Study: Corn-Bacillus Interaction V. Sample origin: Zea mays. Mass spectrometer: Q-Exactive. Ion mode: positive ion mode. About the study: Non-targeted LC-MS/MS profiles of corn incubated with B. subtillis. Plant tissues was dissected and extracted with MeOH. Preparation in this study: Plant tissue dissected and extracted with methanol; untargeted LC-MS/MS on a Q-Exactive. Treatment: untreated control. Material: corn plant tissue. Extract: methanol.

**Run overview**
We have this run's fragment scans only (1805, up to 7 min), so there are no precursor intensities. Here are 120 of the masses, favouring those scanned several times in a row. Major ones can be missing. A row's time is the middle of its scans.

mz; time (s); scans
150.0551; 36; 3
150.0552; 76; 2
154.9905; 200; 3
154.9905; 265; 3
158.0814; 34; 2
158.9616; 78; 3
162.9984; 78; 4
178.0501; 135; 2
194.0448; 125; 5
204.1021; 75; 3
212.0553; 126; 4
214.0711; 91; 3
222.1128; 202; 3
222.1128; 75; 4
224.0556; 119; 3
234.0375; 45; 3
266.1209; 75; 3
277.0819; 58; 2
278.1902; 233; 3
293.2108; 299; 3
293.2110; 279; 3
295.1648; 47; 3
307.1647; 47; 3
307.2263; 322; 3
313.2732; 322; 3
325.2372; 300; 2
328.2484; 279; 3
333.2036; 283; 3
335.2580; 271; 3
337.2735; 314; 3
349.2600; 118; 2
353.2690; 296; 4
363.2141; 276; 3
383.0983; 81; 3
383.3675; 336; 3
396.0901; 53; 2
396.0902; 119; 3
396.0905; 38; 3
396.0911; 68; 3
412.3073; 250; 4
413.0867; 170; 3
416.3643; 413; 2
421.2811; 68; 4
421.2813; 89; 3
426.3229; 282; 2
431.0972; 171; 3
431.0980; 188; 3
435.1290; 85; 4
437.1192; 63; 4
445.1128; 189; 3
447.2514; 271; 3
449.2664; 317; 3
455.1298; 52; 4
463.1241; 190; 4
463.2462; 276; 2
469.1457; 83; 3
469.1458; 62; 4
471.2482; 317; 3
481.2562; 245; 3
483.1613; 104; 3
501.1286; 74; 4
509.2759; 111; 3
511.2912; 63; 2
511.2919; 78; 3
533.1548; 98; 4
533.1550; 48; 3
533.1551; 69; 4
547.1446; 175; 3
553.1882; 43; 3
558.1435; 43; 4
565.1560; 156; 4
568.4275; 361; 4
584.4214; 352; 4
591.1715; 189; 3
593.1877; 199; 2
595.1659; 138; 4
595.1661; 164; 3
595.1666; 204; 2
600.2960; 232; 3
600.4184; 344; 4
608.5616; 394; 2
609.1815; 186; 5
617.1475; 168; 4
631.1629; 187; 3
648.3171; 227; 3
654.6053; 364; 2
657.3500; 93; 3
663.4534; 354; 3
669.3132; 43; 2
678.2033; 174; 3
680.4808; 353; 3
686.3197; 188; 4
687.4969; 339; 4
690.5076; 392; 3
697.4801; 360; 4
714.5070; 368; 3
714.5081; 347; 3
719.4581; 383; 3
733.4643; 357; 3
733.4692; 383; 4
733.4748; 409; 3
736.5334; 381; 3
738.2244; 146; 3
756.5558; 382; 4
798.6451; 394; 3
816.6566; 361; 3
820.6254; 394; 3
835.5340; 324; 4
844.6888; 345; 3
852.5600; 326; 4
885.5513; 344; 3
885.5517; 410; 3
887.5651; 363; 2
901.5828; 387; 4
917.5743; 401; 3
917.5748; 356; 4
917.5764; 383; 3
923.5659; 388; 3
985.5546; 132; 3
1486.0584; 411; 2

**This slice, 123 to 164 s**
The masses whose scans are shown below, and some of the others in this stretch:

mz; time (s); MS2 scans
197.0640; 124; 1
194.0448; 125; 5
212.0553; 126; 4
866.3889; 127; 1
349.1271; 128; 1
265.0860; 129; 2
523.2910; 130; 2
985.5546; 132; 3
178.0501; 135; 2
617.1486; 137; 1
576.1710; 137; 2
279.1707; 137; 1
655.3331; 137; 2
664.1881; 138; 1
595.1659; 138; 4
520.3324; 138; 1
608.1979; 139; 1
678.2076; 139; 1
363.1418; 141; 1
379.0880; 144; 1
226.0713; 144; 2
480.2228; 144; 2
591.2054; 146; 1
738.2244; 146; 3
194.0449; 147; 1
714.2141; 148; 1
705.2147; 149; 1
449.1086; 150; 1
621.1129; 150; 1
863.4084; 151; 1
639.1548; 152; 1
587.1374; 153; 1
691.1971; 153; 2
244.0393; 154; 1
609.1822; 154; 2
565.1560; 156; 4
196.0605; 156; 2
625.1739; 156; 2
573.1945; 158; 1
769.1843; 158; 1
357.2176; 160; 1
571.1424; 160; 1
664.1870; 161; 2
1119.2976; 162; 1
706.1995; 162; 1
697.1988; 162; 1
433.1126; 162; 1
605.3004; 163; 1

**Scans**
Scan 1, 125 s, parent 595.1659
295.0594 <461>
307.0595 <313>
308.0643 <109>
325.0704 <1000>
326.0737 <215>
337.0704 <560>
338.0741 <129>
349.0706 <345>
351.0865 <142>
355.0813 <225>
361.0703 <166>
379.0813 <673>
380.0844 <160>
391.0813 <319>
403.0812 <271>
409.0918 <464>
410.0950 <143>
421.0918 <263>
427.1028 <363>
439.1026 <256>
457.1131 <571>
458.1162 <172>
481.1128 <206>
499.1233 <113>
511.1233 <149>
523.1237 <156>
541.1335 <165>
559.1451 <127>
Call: [M+H]+, C27H30O15, C(O)C1OC(c2c(O)c(C3OC(CO)C(O)C(O)C3O)c3oc(-c4ccc(O)cc4)cc(=O)c3c2O)C(O)C(O)C1O, Vicenin 2 [level 2] Could also be 5,7-dihydroxy-3-(4-hydroxyphenyl)-6,8-bis[3,4,5-trihydroxy-6-(hydroxymethyl)oxan-2-yl]chromen-4-one (O=c1c(-c2ccc(O)cc2)coc2c(C3OC(CO)C(O)C(O)C3O)c(O)c(C3OC(CO)C(O)C(O)C3O)c(O)c12). Compound class: Flavonoids.
Fragment ions: 559.1451: C27H27O13+ | 541.1335: C27H25O12+ | 523.1237: C27H23O11+ | 511.1233: C26H23O11+ | 499.1233: C25H23O11+ | 481.1128: C25H21O10+ | 457.1131: C23H21O10+ | 427.1028: C22H19O9+ | 355.0813: C19H15O7+ | 351.0865: C20H15O6+ | 337.0704: C19H13O6+ | 325.0704: C18H13O6+ | 307.0595: C18H11O5+ | 295.0594: C17H11O5+

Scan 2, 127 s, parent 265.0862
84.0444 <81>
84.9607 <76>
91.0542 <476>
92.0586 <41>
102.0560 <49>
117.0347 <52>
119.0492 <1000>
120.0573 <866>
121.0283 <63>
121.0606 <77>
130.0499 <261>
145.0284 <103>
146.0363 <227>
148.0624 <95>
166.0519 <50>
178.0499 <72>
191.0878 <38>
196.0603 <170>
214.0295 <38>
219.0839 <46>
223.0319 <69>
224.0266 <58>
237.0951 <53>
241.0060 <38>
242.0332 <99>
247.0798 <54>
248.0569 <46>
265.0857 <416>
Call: The ion is C17H13O3+. A better scan would help confirm this. Estimated probability 0.95.
Fragment ions: 265.0857: precursor | 146.0363: C9H6O2+• | 145.0284: C9H5O2+ | 121.0283: C7H5O2+ | 120.0573: C8H8O+• | 119.0492: C8H7O+ | 91.0542: C7H7+

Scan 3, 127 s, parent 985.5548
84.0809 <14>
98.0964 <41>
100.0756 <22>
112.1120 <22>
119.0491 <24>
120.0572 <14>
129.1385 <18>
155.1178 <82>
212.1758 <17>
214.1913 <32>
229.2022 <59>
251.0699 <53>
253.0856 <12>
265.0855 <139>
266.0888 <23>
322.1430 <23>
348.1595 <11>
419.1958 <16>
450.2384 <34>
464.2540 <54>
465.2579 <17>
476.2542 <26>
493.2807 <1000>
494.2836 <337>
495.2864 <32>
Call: Ion formula probably C56H73N8O8+. Estimated probability 0.62.
Fragment ions: 251.0699: C16H11O3+ | 229.2022: C11H25N4O+ | 155.1178: C8H15N2O+ | 98.0964: C6H12N+

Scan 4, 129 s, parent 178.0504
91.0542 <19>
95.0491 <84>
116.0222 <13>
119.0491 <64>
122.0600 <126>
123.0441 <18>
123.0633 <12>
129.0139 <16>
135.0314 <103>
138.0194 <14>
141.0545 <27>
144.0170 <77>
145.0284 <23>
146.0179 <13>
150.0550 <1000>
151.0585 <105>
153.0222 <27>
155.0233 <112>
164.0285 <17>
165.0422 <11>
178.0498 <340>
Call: C9H8NO3+; most likely C9H7NO3 as [M+H]+. No structure assigned. Estimated probability 0.80.
Possible structures for C9H7NO3 [M+H]+ (probability): 0.18 5-Methoxyisatin, COc1ccc2c(c1)C(=O)C(=O)N2 | 0.82 something else
Fragment ions: 178.0498: precursor | 150.0550: C8H8NO2+ | 135.0314: C7H5NO2+• | 122.0600: C7H8NO+ | 119.0491: C8H7O+ | 95.0491: C6H7O+

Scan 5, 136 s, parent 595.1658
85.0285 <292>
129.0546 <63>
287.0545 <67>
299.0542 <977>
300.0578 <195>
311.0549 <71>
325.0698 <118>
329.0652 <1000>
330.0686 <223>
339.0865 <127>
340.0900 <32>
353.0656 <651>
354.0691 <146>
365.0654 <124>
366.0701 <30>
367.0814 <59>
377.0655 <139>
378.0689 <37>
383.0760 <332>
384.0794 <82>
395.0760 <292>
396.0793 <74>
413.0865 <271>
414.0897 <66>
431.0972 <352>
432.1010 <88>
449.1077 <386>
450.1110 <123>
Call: The ion is C27H31O15+. Estimated probability 1.00. Likely class: Flavonoids.
Fragment ions: 449.1077: C21H21O11+ | 431.0972: C21H19O10+ | 413.0865: C21H17O9+ | 383.0760: C20H15O8+ | 367.0814: C20H15O7+ | 353.0656: C19H13O7+ | 339.0865: C19H15O6+ | 329.0652: C17H13O7+ | 325.0698: C18H13O6+ | 311.0549: C17H11O6+ | 299.0542: C16H11O6+ | 287.0545: C15H11O6+ | 129.0546: C6H9O3+ | 85.0285: C4H5O2+

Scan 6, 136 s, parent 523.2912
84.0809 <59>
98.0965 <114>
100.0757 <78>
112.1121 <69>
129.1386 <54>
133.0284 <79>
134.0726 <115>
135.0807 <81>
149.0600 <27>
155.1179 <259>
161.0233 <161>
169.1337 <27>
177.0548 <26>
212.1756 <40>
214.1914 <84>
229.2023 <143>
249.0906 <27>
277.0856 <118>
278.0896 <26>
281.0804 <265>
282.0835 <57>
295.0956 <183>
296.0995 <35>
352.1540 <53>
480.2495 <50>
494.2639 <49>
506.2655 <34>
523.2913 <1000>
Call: C29H39N4O5+; most likely C29H38N4O5 as [M+H]+. No structure assigned. Estimated probability 0.96.
Possible structures for C29H38N4O5 [M+H]+ (probability): 0.11 Ephedradine B, COc1cc(C2Oc3ccc4cc3C2C(=O)N2CCCCNCCCNC4CC(O)=NCCC2)ccc1O | 0.06 COc1cc2cc3c1OC(c1ccc(O)cc1)C3C(=O)N1CCCCNCCCNC2CC(=O)NCCC1 | 0.05 COc1ccc(C2Oc3c(O)cc4cc3C2C(=O)N2CCCCNCCCNC4CC(=O)NCCC2)cc1 (in silico) | 0.78 something else
Fragment ions: 523.2913: precursor | 506.2655: C29H36N3O5+ | 494.2639: C28H36N3O5+ | 480.2495: C27H34N3O5+ | 352.1540: C21H22NO4+ | 295.0956: C18H15O4+ | 281.0804: C17H13O4+ | 277.0856: C18H13O3+ | 249.0906: C17H13O2+ | 229.2023: C11H25N4O+ | 214.1914: C11H24N3O+ | 212.1756: C11H22N3O+ | 177.0548: C10H9O3+ | 169.1337: C9H17N2O+ | 161.0233: C9H5O3+ | 155.1179: C8H15N2O+ | 149.0600: C9H9O2+ | 135.0807: C9H11O+ | 134.0726: C9H10O+• | 133.0284: C8H5O2+ | 129.1386: C7H17N2+ | 112.1121: C7H14N+ | 100.0757: C5H10NO+ | 98.0965: C6H12N+ | 84.0809: C5H10N+

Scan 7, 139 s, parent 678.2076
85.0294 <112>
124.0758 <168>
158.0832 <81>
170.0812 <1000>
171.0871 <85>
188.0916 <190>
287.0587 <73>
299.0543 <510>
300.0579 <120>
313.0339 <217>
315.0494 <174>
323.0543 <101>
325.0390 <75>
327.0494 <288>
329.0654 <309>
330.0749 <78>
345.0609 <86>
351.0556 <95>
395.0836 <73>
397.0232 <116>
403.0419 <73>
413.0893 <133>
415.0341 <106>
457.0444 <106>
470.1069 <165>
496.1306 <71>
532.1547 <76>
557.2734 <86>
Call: C31H36NO16+; most likely C31H35NO16 as [M+H]+. No structure assigned. Estimated probability 0.78.
Fragment ions: 496.1306: C18H26NO15+ | 470.1069: C23H20NO10+ | 415.0341: C12H15O16+ | 397.0232: C12H13O15+ | 395.0836: C14H19O13+ | 351.0556: C12H15O12+ | 345.0609: C17H13O8+ | 330.0749: C20H12NO4+ | 329.0654: C17H13O7+ | 327.0494: C17H11O7+ | 325.0390: C10H13O12+ | 323.0543: C18H11O6+ | 315.0494: C16H11O7+ | 313.0339: C16H9O7+ | 299.0543: C16H11O6+ | 188.0916: C8H14NO4+ | 170.0812: C8H12NO3+ | 124.0758: C7H10NO+ | 85.0294: C4H5O2+

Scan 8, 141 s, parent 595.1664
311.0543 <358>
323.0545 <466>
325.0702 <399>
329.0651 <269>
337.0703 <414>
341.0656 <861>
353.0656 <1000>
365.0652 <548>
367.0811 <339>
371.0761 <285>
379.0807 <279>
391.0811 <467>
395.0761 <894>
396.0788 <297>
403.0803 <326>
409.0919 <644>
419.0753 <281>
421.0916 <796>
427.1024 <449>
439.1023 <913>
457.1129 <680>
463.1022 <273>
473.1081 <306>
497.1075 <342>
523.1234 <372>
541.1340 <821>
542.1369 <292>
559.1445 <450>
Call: The ion is C27H31O15+. Estimated probability 1.00.
Fragment ions: 559.1445: C27H27O13+ | 541.1340: C27H25O12+ | 523.1234: C27H23O11+ | 497.1075: C25H21O11+ | 473.1081: C23H21O11+ | 463.1022: C25H19O9+ | 457.1129: C23H21O10+ | 427.1024: C22H19O9+ | 371.0761: C19H15O8+ | 367.0811: C20H15O7+ | 353.0656: C19H13O7+ | 341.0656: C18H13O7+ | 337.0703: C19H13O6+ | 329.0651: C17H13O7+ | 325.0702: C18H13O6+ | 323.0545: C18H11O6+ | 311.0543: C17H11O6+

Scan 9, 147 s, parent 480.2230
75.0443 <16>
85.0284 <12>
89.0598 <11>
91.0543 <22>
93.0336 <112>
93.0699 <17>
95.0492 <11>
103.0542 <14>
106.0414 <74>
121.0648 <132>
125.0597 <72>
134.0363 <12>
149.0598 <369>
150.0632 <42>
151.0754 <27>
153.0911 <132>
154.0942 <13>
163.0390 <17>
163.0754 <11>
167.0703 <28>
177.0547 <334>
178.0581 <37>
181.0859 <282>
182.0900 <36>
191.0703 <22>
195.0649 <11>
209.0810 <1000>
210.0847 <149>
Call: C24H34NO9+; most likely C24H30O9 as [M+NH4]+. No structure assigned. Estimated probability 0.96.
Fragment ions: 209.0810: C11H13O4+ | 181.0859: C10H13O3+ | 177.0547: C10H9O3+ | 153.0911: C9H13O2+ | 149.0598: C9H9O2+ | 125.0597: C7H9O2+ | 121.0648: C8H9O+ | 93.0336: C6H5O+

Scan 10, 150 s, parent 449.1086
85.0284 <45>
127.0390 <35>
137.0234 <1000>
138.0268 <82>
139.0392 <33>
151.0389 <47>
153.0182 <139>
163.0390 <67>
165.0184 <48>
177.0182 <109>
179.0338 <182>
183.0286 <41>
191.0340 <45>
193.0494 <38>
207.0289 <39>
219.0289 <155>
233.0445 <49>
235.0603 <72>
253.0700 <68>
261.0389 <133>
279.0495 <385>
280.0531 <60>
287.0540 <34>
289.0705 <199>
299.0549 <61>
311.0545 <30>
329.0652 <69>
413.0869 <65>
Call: The ion is C21H21O11+. Estimated probability 1.00.
Fragment ions: 413.0869: C21H17O9+ | 329.0652: C17H13O7+ | 299.0549: C16H11O6+ | 289.0705: C15H13O6+ | 279.0495: C13H11O7+ | 261.0389: C13H9O6+ | 253.0700: C12H13O6+ | 235.0603: C12H11O5+ | 233.0445: C12H9O5+ | 219.0289: C11H7O5+ | 191.0340: C10H7O4+ | 183.0286: C8H7O5+ | 179.0338: C9H7O4+ | 177.0182: C9H5O4+ | 165.0184: C8H5O4+ | 163.0390: C9H7O3+ | 153.0182: C7H5O4+ | 151.0389: C8H7O3+ | 137.0234: C7H5O3+ | 85.0284: C4H5O2+

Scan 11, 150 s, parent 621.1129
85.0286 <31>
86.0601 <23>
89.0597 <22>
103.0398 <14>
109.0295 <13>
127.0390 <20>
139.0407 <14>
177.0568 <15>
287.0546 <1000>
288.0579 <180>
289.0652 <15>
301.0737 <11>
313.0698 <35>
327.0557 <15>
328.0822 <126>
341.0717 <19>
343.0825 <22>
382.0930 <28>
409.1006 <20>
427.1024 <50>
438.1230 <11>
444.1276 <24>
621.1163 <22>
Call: Ion formula probably C27H25O17+. A better scan would help confirm this. Estimated probability 0.76.
Possible structures for C27H25O17 [M]+ (probability): 0.06 Cyanidin 3-(3'',6''-dimalonylglucoside), O=C(O)CC(=O)OCC1OC(Oc2cc3c(O)cc(O)cc3[o+]c2-c2ccc(O)c(O)c2)C(O)C(OC(=O)CC(=O)O)C1O | 0.05 O=C(O)CC(=O)OC1OC(CO)C(Oc2cc3c(O)cc(O)cc3[o+]c2-c2ccc(O)c(O)c2)C(O)C1OC(=O)CC(=O)O | 0.89 something else
Fragment ions: 427.1024: C22H19O9+ | 287.0546: C15H11O6+

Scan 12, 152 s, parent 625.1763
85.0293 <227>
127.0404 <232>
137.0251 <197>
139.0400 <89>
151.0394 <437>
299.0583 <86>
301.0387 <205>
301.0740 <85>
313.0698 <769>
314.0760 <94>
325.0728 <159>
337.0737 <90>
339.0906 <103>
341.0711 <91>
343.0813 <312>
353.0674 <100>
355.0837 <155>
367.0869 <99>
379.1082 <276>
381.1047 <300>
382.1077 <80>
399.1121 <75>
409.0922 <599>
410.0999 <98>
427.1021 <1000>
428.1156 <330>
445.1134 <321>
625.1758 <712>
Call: The ion is C28H33O16+. Estimated probability 1.00. Likely class: Flavonoids.
Fragment ions: 625.1758: precursor | 445.1134: C22H21O10+ | 428.1156: C15H24O14+• | 427.1021: C22H19O9+ | 399.1121: C14H23O13+ | 381.1047: C14H21O12+ | 379.1082: C11H23O14+ | 367.0869: C13H19O12+ | 353.0674: C19H13O7+ | 343.0813: C18H15O7+ | 341.0711: C11H17O12+ | 339.0906: C12H19O11+ | 313.0698: C17H13O6+ | 301.0387: C8H13O12+ | 151.0394: C8H7O3+ | 139.0400: C7H7O3+ | 85.0293: C4H5O2+

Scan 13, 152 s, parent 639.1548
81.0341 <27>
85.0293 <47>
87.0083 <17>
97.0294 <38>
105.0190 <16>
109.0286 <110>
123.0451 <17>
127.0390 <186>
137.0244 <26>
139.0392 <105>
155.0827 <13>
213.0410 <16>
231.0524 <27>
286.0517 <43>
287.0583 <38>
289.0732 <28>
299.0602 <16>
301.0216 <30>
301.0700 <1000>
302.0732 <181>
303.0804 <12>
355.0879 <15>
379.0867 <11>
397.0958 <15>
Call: The ion is C28H31O17+. Estimated probability 0.98. Likely class: Flavonoids.
Fragment ions: 301.0700: C16H13O6+ | 139.0392: C7H7O3+ | 127.0390: C6H7O3+ | 109.0286: C6H5O2+ | 85.0293: C4H5O2+

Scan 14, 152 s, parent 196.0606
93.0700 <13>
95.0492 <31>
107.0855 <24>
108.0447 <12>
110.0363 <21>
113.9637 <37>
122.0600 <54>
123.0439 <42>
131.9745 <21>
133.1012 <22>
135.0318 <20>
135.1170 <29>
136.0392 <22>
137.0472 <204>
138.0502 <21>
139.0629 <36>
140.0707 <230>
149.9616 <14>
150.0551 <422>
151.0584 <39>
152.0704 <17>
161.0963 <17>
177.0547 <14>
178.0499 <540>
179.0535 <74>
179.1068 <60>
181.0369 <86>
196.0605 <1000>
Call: C9H10NO4+; most likely C9H9NO4 as [M+H]+. No structure assigned. Estimated probability 0.96.
Possible structures for C9H9NO4 [M+H]+ (probability): 0.08 5,6-dimethoxy-1H-2,1-benzoxazol-3-one, COc1cc2[nH]oc(=O)c2cc1OC | 0.06 5,6-dimethoxy-3H-1,3-benzoxazol-2-one, COc1cc2[nH]c(=O)oc2cc1OC | 0.06 2-Hydroxy-6,7-dimethoxybenzoxazole, COc1ccc2[nH]c(=O)oc2c1OC | 0.80 something else
Fragment ions: 196.0605: precursor | 181.0369: C8H7NO4+• | 178.0499: C9H8NO3+ | 150.0551: C8H8NO2+ | 140.0707: C7H10NO2+ | 137.0472: C7H7NO2+• | 136.0392: C7H6NO2+ | 123.0439: C7H7O2+ | 122.0600: C7H8NO+ | 95.0492: C6H7O+

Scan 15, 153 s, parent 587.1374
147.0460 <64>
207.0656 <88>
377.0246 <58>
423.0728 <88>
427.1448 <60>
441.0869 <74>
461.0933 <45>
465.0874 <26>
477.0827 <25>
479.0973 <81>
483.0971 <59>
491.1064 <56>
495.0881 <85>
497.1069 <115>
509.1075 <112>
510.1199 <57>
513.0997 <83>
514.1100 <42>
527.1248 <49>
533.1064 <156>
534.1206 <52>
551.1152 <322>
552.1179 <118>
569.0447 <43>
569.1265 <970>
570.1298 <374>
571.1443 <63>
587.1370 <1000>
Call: C26H28NaO14+; most likely C26H28O14 as [M+Na]+. No structure assigned. Estimated probability 0.92.
Fragment ions: 587.1370: precursor | 569.1265: C26H26NaO13+ | 513.0997: C23H22NaO12+ | 495.0881: C23H20NaO11+ | 461.0933: C18H21O14+ | 423.0728: C13H20NaO14+ | 207.0656: C11H11O4+

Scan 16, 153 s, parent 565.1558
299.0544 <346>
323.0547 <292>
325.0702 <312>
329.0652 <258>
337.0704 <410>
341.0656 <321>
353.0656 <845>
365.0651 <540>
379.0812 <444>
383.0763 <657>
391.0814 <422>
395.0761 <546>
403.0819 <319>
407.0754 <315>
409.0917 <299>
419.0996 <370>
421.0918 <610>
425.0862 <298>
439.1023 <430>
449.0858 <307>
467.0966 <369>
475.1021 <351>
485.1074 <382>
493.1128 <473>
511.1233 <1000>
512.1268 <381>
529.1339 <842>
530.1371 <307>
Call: Elutes with scan 15, and the two masses fit one molecule, C26H28O14, as [M+Na]+ there and [M+H]+ here. That would make the ion C26H29O14+.
Fragment ions: 529.1339: C26H25O12+ | 511.1233: C26H23O11+ | 493.1128: C26H21O10+ | 485.1074: C24H21O11+ | 475.1021: C26H19O9+ | 467.0966: C24H19O10+ | 449.0858: C24H17O9+ | 439.1023: C23H19O9+ | 421.0918: C23H17O8+ | 419.0996: C20H19O10+ | 403.0819: C23H15O7+ | 383.0763: C20H15O8+ | 353.0656: C19H13O7+ | 341.0656: C18H13O7+ | 337.0704: C19H13O6+ | 329.0652: C17H13O7+ | 325.0702: C18H13O6+ | 323.0547: C18H11O6+ | 299.0544: C16H11O6+

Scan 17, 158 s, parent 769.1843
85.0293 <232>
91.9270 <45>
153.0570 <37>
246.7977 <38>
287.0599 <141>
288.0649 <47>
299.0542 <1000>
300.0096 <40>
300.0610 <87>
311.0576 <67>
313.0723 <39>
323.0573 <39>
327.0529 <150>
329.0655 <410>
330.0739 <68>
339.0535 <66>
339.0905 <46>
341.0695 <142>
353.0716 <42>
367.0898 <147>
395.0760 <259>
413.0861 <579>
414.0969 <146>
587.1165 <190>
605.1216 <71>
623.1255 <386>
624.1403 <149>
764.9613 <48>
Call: Ion formula probably C33H37O21+. Estimated probability 0.75.
Fragment ions: 623.1255: C27H27O17+ | 605.1216: C20H29O21+ | 587.1165: C31H23O12+ | 414.0969: C21H18O9+• | 413.0861: C21H17O9+ | 395.0760: C21H15O8+ | 353.0716: C12H17O12+ | 339.0905: C12H19O11+ | 329.0655: C17H13O7+ | 299.0542: C16H11O6+ | 287.0599: C8H15O11+ | 85.0293: C4H5O2+

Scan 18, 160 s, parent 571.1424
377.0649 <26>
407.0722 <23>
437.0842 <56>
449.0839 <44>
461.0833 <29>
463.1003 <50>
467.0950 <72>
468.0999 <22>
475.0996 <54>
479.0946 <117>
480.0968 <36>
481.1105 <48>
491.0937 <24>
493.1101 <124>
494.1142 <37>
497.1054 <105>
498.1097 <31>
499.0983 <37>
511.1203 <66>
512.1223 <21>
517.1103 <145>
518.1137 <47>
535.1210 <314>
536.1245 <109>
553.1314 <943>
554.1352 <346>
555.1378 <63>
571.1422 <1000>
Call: The ion is C26H28NaO13+. Estimated probability 0.99. Likely class: Flavonoids.
Fragment ions: 571.1422: precursor | 553.1314: C26H26NaO12+ | 511.1203: C24H24NaO11+ | 493.1101: C24H22NaO10+ | 479.0946: C23H20NaO10+ | 449.0839: C22H18NaO9+ | 437.0842: C21H18NaO9+

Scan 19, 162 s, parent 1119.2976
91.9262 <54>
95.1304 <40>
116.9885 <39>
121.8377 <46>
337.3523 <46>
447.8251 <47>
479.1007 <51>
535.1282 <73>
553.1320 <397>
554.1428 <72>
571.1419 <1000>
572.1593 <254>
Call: The ion is C52H56NaO26+. Much of the strong signal is not assigned to this ion.

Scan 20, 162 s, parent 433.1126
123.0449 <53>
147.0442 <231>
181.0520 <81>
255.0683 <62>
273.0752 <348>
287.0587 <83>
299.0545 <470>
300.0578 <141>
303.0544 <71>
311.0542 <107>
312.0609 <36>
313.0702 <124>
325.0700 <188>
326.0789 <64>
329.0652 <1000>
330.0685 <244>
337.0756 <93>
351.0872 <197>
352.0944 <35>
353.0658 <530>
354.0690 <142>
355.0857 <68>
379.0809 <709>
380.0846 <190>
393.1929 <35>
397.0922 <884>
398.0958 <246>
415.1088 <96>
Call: The ion is C21H21O10+. Estimated probability 1.00. Likely class: Flavonoids.
Fragment ions: 397.0922: C21H17O8+ | 379.0809: C21H15O7+ | 353.0658: C19H13O7+ | 351.0872: C20H15O6+ | 329.0652: C17H13O7+ | 325.0700: C18H13O6+ | 313.0702: C17H13O6+ | 311.0542: C17H11O6+ | 299.0545: C16H11O6+ | 273.0752: C15H13O5+ | 147.0442: C9H7O2+ | 123.0449: C7H7O2+

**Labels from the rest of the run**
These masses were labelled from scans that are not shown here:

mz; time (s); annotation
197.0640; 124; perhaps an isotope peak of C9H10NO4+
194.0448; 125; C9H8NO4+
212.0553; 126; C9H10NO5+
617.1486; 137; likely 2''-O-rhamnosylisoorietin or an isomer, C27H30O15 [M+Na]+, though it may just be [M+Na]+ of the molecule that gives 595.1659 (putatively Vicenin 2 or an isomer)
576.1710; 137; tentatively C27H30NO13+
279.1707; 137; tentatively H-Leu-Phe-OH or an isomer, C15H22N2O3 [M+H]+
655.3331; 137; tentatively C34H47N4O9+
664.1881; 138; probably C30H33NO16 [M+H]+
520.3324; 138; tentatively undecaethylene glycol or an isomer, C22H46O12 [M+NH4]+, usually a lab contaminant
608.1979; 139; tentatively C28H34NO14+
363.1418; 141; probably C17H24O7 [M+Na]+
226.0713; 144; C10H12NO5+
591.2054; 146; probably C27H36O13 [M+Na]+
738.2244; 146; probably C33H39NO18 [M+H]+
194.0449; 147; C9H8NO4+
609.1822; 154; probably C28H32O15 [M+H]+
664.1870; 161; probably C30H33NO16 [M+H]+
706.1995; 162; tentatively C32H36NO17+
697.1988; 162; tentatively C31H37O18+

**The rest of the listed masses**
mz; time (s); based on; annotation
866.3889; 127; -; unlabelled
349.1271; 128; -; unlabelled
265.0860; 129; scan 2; probably C17H13O3+
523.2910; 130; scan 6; probably C29H38N4O5 [M+H]+
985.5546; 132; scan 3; tentatively C56H73N8O8+
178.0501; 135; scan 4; probably C9H7NO3 [M+H]+
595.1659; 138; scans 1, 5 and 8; putatively Vicenin 2 or an isomer, C27H30O15 [M+H]+
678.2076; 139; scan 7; probably C31H35NO16 [M+H]+
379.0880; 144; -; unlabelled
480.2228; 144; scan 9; probably C24H30O9 [M+NH4]+
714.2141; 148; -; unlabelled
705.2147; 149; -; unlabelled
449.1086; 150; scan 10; C21H21O11+
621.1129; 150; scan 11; tentatively C27H25O17+
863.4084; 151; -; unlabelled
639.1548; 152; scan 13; C28H31O17+
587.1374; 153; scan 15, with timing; probably [M+Na]+ of the molecule that gives 565.1560 (C26H28O14)
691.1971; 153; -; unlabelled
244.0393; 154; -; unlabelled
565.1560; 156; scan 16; probably C26H28O14 [M+H]+
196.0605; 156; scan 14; probably C9H9NO4 [M+H]+
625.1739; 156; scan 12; C28H33O16+
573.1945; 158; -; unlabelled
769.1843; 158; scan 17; tentatively C33H37O21+
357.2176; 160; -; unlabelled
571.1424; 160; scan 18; C26H28NaO13+
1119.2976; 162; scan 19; probably C52H56NaO26+ (the spectrum may be mixed)
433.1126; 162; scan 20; C21H21O10+
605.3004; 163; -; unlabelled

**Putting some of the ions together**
- At 156 s, 2 masses probably come from one molecule, C26H28O14: 565.1560 [M+H]+ and 587.1374 [M+Na]+.